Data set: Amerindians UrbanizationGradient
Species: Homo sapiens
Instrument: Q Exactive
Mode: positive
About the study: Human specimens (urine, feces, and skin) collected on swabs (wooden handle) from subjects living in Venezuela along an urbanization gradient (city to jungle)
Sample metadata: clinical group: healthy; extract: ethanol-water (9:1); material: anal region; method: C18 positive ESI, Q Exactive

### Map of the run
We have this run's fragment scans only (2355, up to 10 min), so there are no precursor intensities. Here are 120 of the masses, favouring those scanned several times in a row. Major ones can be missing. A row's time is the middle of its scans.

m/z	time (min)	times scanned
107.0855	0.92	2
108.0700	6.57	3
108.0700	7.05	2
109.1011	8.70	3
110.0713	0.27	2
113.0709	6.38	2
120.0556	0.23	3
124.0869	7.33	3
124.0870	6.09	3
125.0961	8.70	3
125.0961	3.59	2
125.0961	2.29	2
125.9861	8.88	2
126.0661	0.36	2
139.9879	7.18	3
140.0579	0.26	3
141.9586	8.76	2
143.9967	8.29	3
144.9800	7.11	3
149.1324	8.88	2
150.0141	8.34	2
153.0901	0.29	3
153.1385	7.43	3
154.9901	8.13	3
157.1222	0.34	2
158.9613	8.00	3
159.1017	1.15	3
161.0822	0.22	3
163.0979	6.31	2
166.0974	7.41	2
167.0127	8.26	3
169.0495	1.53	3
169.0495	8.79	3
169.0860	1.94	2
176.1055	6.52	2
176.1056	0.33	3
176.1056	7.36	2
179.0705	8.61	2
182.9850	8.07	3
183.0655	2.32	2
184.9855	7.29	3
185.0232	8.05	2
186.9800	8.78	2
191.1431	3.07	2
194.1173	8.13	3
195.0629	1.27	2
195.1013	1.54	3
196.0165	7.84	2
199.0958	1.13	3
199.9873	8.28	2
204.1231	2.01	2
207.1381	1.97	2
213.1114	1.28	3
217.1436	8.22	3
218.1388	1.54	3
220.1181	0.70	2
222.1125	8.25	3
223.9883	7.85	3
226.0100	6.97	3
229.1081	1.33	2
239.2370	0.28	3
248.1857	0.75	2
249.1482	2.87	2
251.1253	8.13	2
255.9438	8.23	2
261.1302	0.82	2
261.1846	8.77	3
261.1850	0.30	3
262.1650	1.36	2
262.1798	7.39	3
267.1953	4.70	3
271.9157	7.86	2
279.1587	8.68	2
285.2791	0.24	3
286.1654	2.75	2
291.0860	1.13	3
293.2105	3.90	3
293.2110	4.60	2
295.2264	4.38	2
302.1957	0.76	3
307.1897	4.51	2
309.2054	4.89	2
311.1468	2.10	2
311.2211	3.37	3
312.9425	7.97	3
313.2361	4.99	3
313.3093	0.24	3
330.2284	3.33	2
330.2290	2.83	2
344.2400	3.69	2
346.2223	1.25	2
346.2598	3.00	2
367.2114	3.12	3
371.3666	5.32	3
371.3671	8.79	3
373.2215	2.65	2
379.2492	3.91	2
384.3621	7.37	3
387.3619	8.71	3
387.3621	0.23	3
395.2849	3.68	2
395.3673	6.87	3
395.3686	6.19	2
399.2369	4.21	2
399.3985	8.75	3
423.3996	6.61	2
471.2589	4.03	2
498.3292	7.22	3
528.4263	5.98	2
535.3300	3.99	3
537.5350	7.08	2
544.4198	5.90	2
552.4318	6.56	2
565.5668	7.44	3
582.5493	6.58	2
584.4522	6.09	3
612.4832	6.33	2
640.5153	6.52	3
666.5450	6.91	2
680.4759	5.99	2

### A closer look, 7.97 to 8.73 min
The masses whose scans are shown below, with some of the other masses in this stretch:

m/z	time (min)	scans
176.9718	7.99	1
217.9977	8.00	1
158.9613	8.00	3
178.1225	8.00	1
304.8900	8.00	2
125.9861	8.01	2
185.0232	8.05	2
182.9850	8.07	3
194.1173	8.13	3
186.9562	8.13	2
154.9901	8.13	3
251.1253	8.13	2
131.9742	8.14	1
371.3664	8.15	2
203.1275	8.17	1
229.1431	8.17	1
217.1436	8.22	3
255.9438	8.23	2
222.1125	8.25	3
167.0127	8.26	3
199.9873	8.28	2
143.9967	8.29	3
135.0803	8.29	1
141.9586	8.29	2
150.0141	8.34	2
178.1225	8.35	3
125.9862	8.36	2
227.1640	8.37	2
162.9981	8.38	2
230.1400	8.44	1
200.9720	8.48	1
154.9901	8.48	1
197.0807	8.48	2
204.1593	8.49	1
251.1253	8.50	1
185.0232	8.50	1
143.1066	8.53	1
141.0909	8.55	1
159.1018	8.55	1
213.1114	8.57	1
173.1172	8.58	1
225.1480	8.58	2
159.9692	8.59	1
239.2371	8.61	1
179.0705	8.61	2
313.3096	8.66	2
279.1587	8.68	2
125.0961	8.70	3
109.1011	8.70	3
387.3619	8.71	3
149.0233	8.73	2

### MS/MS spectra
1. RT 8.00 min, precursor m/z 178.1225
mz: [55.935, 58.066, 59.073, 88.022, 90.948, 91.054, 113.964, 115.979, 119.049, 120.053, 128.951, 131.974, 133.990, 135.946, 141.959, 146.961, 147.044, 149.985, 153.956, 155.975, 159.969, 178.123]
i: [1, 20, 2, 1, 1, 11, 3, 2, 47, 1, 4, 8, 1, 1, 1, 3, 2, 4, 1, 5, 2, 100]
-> Ion formula C11H16NO+; adduct and structure open. Estimated probability 0.99.
Peak assignments: 58.066 = C3H8N+; 91.054 = C7H7+; 119.049 = C8H7O+; 178.123 = C11H16NO+ precursor

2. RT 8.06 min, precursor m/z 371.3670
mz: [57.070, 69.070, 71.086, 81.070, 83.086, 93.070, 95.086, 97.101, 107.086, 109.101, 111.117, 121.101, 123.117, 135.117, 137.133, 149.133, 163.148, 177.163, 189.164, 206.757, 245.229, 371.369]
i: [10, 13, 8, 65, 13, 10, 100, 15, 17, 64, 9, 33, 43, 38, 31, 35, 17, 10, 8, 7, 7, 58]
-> Ion formula C27H47+; adduct and structure open. Estimated probability 1.00. Likely class: Steroids and steroid derivatives.
Peak assignments: 57.070 = C4H9+; 69.070 = C5H9+; 71.086 = C5H11+; 81.070 = C6H9+; 83.086 = C6H11+; 93.070 = C7H9+; 95.086 = C7H11+; 97.101 = C7H13+; 107.086 = C8H11+; 109.101 = C8H13+; 111.117 = C8H15+; 123.117 = C9H15+; 135.117 = C10H15+; 137.133 = C10H17+; 149.133 = C11H17+; 163.148 = C12H19+; 177.163 = C13H21+; 189.164 = C14H21+; 371.369 = C27H47+ precursor

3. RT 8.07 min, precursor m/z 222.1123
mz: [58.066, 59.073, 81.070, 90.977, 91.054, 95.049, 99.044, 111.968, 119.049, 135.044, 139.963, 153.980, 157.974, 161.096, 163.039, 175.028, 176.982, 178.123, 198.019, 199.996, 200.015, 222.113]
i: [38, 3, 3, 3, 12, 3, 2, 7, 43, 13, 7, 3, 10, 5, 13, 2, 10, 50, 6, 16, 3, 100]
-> Ion formula C12H16NO3+; adduct and structure open. Estimated probability 1.00.
Ranked candidates for C12H16NO3 [M]+: C[N+](C)(C)CC(=O)c1ccc(C(=O)O)cc1 (in silico) (0.10); C[N+](C)(C)C(C(=O)O)C(=O)c1ccccc1 (in silico) (0.10); other (0.80)
Peak assignments: 58.066 = C3H8N+; 81.070 = C6H9+; 91.054 = C7H7+; 95.049 = C6H7O+; 99.044 = C5H7O2+; 119.049 = C8H7O+; 135.044 = C8H7O2+; 161.096 = C11H13O+; 163.039 = C9H7O3+; 178.123 = C11H16NO+; 222.113 = C12H16NO3+ precursor

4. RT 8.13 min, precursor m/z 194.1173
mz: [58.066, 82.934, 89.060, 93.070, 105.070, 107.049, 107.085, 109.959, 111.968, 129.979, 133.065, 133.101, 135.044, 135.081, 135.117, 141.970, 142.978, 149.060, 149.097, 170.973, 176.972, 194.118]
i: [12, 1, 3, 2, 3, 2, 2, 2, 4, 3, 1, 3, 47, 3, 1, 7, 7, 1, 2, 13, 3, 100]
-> Ion formula C11H16NO2+; adduct and structure open. Estimated probability 0.99.
Ranked candidates: 4-[2-(methylamino)propyl]benzoic acid, CNC(C)Cc1ccc(C(=O)O)cc1 as [M+H]+ (0.06); 3,4-Methylenedioxy-N-methylamphetamine (MDMA), CNC(C)Cc1ccc2c(c1)OCO2 as [M+H]+ (0.06); (4-carboxyphenyl)methyl-trimethylazanium, C[N+](C)(C)Cc1ccc(C(=O)O)cc1 as [M]+ (0.05); other (0.83)
Peak assignments: 58.066 = C3H8N+; 93.070 = C7H9+; 105.070 = C8H9+; 107.049 = C7H7O+; 107.085 = C8H11+; 135.044 = C8H7O2+; 194.118 = C11H16NO2+ precursor

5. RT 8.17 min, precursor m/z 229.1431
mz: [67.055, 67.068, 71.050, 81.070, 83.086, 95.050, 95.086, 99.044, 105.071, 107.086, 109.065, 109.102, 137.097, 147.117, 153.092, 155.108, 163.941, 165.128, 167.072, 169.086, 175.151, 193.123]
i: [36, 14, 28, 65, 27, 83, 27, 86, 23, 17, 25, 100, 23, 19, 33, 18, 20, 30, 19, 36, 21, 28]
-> Likely formula C12H20O4 ([M+H]+, ion C12H21O4+). Estimated probability 0.98.
Ranked candidates for C12H20O4 [M+H]+: CK13a, CCC(O)C(C)C1OC(=O)C(C)C(=O)C1C (0.08); CC1=CC(C)C(O)C(C)OC(=O)C(C)C1O (0.03); other (0.89)
Peak assignments: 67.055 = C5H7+; 71.050 = C4H7O+; 81.070 = C6H9+; 83.086 = C6H11+; 95.050 = C6H7O+; 95.086 = C7H11+; 99.044 = C5H7O2+; 105.071 = C8H9+; 107.086 = C8H11+; 109.065 = C7H9O+; 109.102 = C8H13+; 137.097 = C9H13O+; 147.117 = C11H15+; 153.092 = C9H13O2+; 165.128 = C11H17O+; 169.086 = C9H13O3+; 193.123 = C12H17O2+

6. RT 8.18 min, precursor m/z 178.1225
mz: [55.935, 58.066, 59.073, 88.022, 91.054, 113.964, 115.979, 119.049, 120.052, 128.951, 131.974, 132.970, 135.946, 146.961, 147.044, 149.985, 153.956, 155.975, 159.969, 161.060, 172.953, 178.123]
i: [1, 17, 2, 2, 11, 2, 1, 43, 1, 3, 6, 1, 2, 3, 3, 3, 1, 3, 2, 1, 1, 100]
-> Ion formula C11H16NO+; adduct and structure open. Estimated probability 0.99.
Peak assignments: 58.066 = C3H8N+; 91.054 = C7H7+; 119.049 = C8H7O+; 178.123 = C11H16NO+ precursor

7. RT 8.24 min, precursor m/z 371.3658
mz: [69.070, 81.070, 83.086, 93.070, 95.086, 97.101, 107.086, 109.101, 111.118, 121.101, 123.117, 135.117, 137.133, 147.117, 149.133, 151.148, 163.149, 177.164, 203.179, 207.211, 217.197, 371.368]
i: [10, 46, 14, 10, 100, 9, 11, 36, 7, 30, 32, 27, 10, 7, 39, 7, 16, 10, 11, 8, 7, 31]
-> Ion formula C27H47+; adduct and structure open. Estimated probability 1.00. Likely class: Steroids and steroid derivatives.
Peak assignments: 69.070 = C5H9+; 81.070 = C6H9+; 83.086 = C6H11+; 93.070 = C7H9+; 95.086 = C7H11+; 97.101 = C7H13+; 107.086 = C8H11+; 109.101 = C8H13+; 111.118 = C8H15+; 123.117 = C9H15+; 135.117 = C10H15+; 137.133 = C10H17+; 147.117 = C11H15+; 149.133 = C11H17+; 151.148 = C11H19+; 163.149 = C12H19+; 177.164 = C13H21+; 203.179 = C15H23+; 207.211 = C15H27+; 371.368 = C27H47+ precursor

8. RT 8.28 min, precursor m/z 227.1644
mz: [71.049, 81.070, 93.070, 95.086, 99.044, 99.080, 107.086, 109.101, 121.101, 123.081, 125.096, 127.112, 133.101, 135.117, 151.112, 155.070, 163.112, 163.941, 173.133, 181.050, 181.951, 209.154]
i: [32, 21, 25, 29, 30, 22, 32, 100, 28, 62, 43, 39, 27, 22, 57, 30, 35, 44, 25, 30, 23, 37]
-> Likely formula C13H22O3 ([M+H]+, ion C13H23O3+). Estimated probability 0.94.
Peak assignments: 71.049 = C4H7O+; 81.070 = C6H9+; 93.070 = C7H9+; 95.086 = C7H11+; 99.044 = C5H7O2+; 99.080 = C6H11O+; 107.086 = C8H11+; 109.101 = C8H13+; 127.112 = C8H15O+; 135.117 = C10H15+; 151.112 = C10H15O+; 155.070 = C8H11O3+; 163.112 = C11H15O+; 173.133 = C13H17+; 209.154 = C13H21O2+

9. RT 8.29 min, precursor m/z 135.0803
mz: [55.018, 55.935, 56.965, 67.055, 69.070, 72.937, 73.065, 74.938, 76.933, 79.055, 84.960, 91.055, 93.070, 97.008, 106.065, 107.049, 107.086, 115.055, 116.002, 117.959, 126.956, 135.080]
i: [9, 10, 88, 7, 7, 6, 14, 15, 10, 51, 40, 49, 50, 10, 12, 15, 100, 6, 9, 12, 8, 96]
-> Ion formula C9H11O+; adduct and structure open. Estimated probability 0.99.
Peak assignments: 55.018 = C3H3O+; 67.055 = C5H7+; 69.070 = C5H9+; 79.055 = C6H7+; 91.055 = C7H7+; 93.070 = C7H9+; 107.049 = C7H7O+; 107.086 = C8H11+

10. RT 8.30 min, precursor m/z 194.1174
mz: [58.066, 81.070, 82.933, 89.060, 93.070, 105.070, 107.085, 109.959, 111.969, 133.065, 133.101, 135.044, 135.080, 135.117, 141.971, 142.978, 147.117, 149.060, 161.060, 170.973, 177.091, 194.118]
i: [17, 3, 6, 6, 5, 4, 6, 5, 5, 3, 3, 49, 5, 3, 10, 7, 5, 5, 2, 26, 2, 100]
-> Ion formula C11H16NO2+; adduct and structure open. Estimated probability 0.99.
Ranked candidates: 4-[2-(methylamino)propyl]benzoic acid, CNC(C)Cc1ccc(C(=O)O)cc1 as [M+H]+ (0.06); 3,4-Methylenedioxy-N-methylamphetamine (MDMA), CNC(C)Cc1ccc2c(c1)OCO2 as [M+H]+ (0.06); (4-carboxyphenyl)methyl-trimethylazanium, C[N+](C)(C)Cc1ccc(C(=O)O)cc1 as [M]+ (0.05); other (0.83)
Peak assignments: 58.066 = C3H8N+; 81.070 = C6H9+; 93.070 = C7H9+; 105.070 = C8H9+; 107.085 = C8H11+; 133.065 = C9H9O+; 135.044 = C8H7O2+; 135.117 = C10H15+; 149.060 = C9H9O2+; 177.091 = C11H13O2+; 194.118 = C11H16NO2+ precursor

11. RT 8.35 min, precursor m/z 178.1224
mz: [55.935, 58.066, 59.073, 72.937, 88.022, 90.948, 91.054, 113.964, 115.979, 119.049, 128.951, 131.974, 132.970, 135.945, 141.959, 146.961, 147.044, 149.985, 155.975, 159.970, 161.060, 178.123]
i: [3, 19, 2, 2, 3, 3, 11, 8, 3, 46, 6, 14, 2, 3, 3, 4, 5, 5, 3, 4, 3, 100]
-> Ion formula C11H16NO+; adduct and structure open. Estimated probability 0.99.
Peak assignments: 58.066 = C3H8N+; 91.054 = C7H7+; 119.049 = C8H7O+; 178.123 = C11H16NO+ precursor

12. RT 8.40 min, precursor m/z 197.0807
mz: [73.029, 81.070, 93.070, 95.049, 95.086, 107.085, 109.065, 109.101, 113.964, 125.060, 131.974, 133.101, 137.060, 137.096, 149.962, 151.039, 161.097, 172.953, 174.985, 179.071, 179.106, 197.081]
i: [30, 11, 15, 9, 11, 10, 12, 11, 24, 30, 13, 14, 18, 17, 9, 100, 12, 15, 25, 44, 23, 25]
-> Likely formula C10H12O4 ([M+H]+, ion C10H13O4+). Estimated probability 0.96.
Ranked candidates for C10H12O4 [M+H]+: beta-Hydroxypropiovanillone, COc1cc(C(=O)CCO)ccc1O (0.16); COc1ccc(O)c(C(=O)CCO)c1 (in silico) (0.03); other (0.81)
Peak assignments: 73.029 = C3H5O2+; 81.070 = C6H9+; 93.070 = C7H9+; 95.049 = C6H7O+; 95.086 = C7H11+; 107.085 = C8H11+; 109.065 = C7H9O+; 109.101 = C8H13+; 125.060 = C7H9O2+; 137.060 = C8H9O2+; 151.039 = C8H7O3+; 179.071 = C10H11O3+; 197.081 = C10H13O4+ precursor

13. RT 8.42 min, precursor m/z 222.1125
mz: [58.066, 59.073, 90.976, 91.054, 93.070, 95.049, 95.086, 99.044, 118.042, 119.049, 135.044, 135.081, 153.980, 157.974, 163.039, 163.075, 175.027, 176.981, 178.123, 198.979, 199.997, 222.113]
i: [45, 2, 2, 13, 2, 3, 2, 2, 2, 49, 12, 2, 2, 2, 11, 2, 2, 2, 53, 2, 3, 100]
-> Ion formula C12H16NO3+; adduct and structure open. Estimated probability 1.00.
Ranked candidates for C12H16NO3 [M]+: C[N+](C)(C)CC(=O)c1ccc(C(=O)O)cc1 (in silico) (0.10); C[N+](C)(C)C(C(=O)O)C(=O)c1ccccc1 (in silico) (0.10); other (0.80)
Peak assignments: 58.066 = C3H8N+; 91.054 = C7H7+; 93.070 = C7H9+; 95.049 = C6H7O+; 119.049 = C8H7O+; 135.044 = C8H7O2+; 163.039 = C9H7O3+; 178.123 = C11H16NO+; 222.113 = C12H16NO3+ precursor

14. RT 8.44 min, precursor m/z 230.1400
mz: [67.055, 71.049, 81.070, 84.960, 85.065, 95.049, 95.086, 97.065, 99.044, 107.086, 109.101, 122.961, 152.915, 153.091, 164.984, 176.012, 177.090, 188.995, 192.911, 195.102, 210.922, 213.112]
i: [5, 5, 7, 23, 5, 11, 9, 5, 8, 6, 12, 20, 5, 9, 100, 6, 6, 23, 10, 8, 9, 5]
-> Best ion formula, uncertain: C11H20NO4+. This scan alone may not settle the call. Much of the strong signal is not assigned to this ion.

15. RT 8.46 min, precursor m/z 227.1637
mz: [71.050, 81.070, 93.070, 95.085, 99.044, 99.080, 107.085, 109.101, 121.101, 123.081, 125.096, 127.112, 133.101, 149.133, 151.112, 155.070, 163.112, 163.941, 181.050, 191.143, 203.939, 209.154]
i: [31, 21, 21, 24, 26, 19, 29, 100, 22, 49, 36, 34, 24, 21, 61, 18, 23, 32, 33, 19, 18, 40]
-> Ion formula C13H23O3+; adduct and structure open. Estimated probability 1.00.
Peak assignments: 71.050 = C4H7O+; 81.070 = C6H9+; 93.070 = C7H9+; 95.085 = C7H11+; 99.044 = C5H7O2+; 99.080 = C6H11O+; 107.085 = C8H11+; 109.101 = C8H13+; 127.112 = C8H15O+; 149.133 = C11H17+; 151.112 = C10H15O+; 155.070 = C8H11O3+; 163.112 = C11H15O+; 191.143 = C13H19O+; 209.154 = C13H21O2+

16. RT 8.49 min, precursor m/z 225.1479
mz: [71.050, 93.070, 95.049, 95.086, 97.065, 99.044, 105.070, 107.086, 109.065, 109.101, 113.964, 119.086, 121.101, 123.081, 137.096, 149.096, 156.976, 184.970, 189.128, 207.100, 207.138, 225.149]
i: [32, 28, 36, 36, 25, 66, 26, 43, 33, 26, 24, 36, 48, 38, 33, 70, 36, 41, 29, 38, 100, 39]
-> Ion formula C13H21O3+; adduct and structure open. Estimated probability 1.00.
Peak assignments: 71.050 = C4H7O+; 93.070 = C7H9+; 95.049 = C6H7O+; 95.086 = C7H11+; 97.065 = C6H9O+; 99.044 = C5H7O2+; 105.070 = C8H9+; 107.086 = C8H11+; 109.065 = C7H9O+; 109.101 = C8H13+; 119.086 = C9H11+; 137.096 = C9H13O+; 189.128 = C13H17O+; 207.138 = C13H19O2+; 225.149 = C13H21O3+ precursor

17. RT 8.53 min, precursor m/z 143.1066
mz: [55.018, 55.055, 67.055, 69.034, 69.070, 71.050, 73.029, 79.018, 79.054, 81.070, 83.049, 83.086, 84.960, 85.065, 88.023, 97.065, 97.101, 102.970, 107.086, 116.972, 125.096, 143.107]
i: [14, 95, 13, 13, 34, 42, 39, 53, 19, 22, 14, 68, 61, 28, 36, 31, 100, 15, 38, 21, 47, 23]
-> Likely formula C8H14O2 ([M+H]+, ion C8H15O2+). Estimated probability 0.79.
Peak assignments: 55.018 = C3H3O+; 55.055 = C4H7+; 67.055 = C5H7+; 69.034 = C4H5O+; 69.070 = C5H9+; 71.050 = C4H7O+; 73.029 = C3H5O2+; 79.054 = C6H7+; 81.070 = C6H9+; 83.049 = C5H7O+; 83.086 = C6H11+; 85.065 = C5H9O+; 97.065 = C6H9O+; 97.101 = C7H13+; 107.086 = C8H11+; 143.107 = C8H15O2+ precursor

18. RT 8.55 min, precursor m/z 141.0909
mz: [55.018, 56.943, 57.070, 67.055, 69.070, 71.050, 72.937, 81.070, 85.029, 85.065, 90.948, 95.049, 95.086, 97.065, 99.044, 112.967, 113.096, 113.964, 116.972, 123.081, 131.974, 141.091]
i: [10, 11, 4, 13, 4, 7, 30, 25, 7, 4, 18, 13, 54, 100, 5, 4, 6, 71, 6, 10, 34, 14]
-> Ion formula C8H13O2+; adduct and structure open. Estimated probability 0.99.
Peak assignments: 55.018 = C3H3O+; 67.055 = C5H7+; 71.050 = C4H7O+; 81.070 = C6H9+; 85.029 = C4H5O2+; 95.049 = C6H7O+; 95.086 = C7H11+; 97.065 = C6H9O+; 99.044 = C5H7O2+; 113.096 = C7H13O+; 141.091 = C8H13O2+ precursor

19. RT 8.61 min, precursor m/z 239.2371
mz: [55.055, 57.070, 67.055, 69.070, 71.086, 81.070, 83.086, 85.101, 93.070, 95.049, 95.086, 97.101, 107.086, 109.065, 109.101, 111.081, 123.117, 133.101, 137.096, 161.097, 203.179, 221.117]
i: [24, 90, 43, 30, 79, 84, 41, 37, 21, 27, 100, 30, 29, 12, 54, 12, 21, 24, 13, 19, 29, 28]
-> Ion formula C16H31O+; adduct and structure open. Estimated probability 1.00. Likely class: Fatty Acyls.
Peak assignments: 55.055 = C4H7+; 57.070 = C4H9+; 67.055 = C5H7+; 69.070 = C5H9+; 71.086 = C5H11+; 81.070 = C6H9+; 83.086 = C6H11+; 85.101 = C6H13+; 93.070 = C7H9+; 95.086 = C7H11+; 97.101 = C7H13+; 107.086 = C8H11+; 109.101 = C8H13+; 111.081 = C7H11O+; 123.117 = C9H15+

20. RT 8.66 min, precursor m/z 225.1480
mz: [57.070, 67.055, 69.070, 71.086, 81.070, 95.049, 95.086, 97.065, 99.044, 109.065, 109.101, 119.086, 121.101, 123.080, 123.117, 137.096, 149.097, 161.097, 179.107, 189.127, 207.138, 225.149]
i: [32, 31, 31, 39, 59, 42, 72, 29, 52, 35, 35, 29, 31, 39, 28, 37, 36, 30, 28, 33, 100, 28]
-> Likely formula C13H20O3 ([M+H]+, ion C13H21O3+). Estimated probability 0.84.
Peak assignments: 57.070 = C4H9+; 67.055 = C5H7+; 69.070 = C5H9+; 71.086 = C5H11+; 81.070 = C6H9+; 95.049 = C6H7O+; 95.086 = C7H11+; 97.065 = C6H9O+; 99.044 = C5H7O2+; 109.065 = C7H9O+; 109.101 = C8H13+; 119.086 = C9H11+; 123.117 = C9H15+; 137.096 = C9H13O+; 161.097 = C11H13O+; 179.107 = C11H15O2+; 189.127 = C13H17O+; 207.138 = C13H19O2+; 225.149 = C13H21O3+ precursor

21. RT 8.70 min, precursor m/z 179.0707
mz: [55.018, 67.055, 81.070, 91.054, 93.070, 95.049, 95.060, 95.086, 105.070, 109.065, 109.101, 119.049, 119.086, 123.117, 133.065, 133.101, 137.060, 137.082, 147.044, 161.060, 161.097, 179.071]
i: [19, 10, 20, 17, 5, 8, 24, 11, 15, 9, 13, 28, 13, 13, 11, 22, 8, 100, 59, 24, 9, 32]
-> Ion formula C10H11O3+; adduct and structure open. Estimated probability 1.00.
Peak assignments: 55.018 = C3H3O+; 67.055 = C5H7+; 81.070 = C6H9+; 91.054 = C7H7+; 93.070 = C7H9+; 95.049 = C6H7O+; 95.086 = C7H11+; 105.070 = C8H9+; 109.065 = C7H9O+; 119.049 = C8H7O+; 133.065 = C9H9O+; 137.060 = C8H9O2+; 147.044 = C9H7O2+; 161.060 = C10H9O2+; 179.071 = C10H11O3+ precursor

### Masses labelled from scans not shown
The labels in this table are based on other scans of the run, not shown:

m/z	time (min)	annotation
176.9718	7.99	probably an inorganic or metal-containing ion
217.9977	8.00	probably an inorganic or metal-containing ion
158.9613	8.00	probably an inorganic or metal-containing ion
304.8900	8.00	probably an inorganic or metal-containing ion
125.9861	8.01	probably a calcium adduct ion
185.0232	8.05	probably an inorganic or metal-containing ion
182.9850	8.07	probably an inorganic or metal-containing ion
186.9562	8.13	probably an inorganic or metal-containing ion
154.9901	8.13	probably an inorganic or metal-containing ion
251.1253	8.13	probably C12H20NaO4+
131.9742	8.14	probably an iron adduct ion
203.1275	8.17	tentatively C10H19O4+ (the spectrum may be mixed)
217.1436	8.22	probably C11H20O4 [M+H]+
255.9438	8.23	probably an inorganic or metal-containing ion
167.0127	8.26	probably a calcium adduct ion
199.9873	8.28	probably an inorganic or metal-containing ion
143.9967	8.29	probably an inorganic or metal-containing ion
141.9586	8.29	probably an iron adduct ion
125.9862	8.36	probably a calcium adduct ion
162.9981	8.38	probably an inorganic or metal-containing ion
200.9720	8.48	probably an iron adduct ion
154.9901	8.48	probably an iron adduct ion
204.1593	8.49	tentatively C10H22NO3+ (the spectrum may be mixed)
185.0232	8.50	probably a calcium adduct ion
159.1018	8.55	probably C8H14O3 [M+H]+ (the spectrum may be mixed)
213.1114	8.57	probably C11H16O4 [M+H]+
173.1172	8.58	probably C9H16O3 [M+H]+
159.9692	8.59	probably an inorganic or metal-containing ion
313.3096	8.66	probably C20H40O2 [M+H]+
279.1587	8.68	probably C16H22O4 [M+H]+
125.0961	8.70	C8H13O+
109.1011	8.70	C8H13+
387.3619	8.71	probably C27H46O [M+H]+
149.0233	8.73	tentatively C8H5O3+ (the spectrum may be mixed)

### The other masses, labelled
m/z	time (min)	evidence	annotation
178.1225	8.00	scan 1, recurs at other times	C11H16NO+ (perhaps background, or a peak's tail)
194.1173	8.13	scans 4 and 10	C11H16NO2+
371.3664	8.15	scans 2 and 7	C27H47+
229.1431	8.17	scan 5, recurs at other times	probably C12H20O4 [M+H]+ (perhaps background, or a peak's tail)
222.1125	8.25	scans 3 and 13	C12H16NO3+
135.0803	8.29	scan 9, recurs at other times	C9H11O+ (perhaps background, or a peak's tail)
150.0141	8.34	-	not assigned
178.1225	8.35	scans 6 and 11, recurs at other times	C11H16NO+ (perhaps background, or a peak's tail)
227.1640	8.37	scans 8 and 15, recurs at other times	probably C13H22O3 [M+H]+ (perhaps background, or a peak's tail)
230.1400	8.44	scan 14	tentatively C11H20NO4+ (the spectrum may be mixed)
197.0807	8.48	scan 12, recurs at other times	probably C10H12O4 [M+H]+ (perhaps background, or a peak's tail)
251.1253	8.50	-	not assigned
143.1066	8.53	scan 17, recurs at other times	probably C8H14O2 [M+H]+ (perhaps background, or a peak's tail)
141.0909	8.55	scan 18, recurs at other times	C8H13O2+ (perhaps background, or a peak's tail)
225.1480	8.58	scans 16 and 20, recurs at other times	probably C13H20O3 [M+H]+ (perhaps background, or a peak's tail)
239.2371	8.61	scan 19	C16H31O+
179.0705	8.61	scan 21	C10H11O3+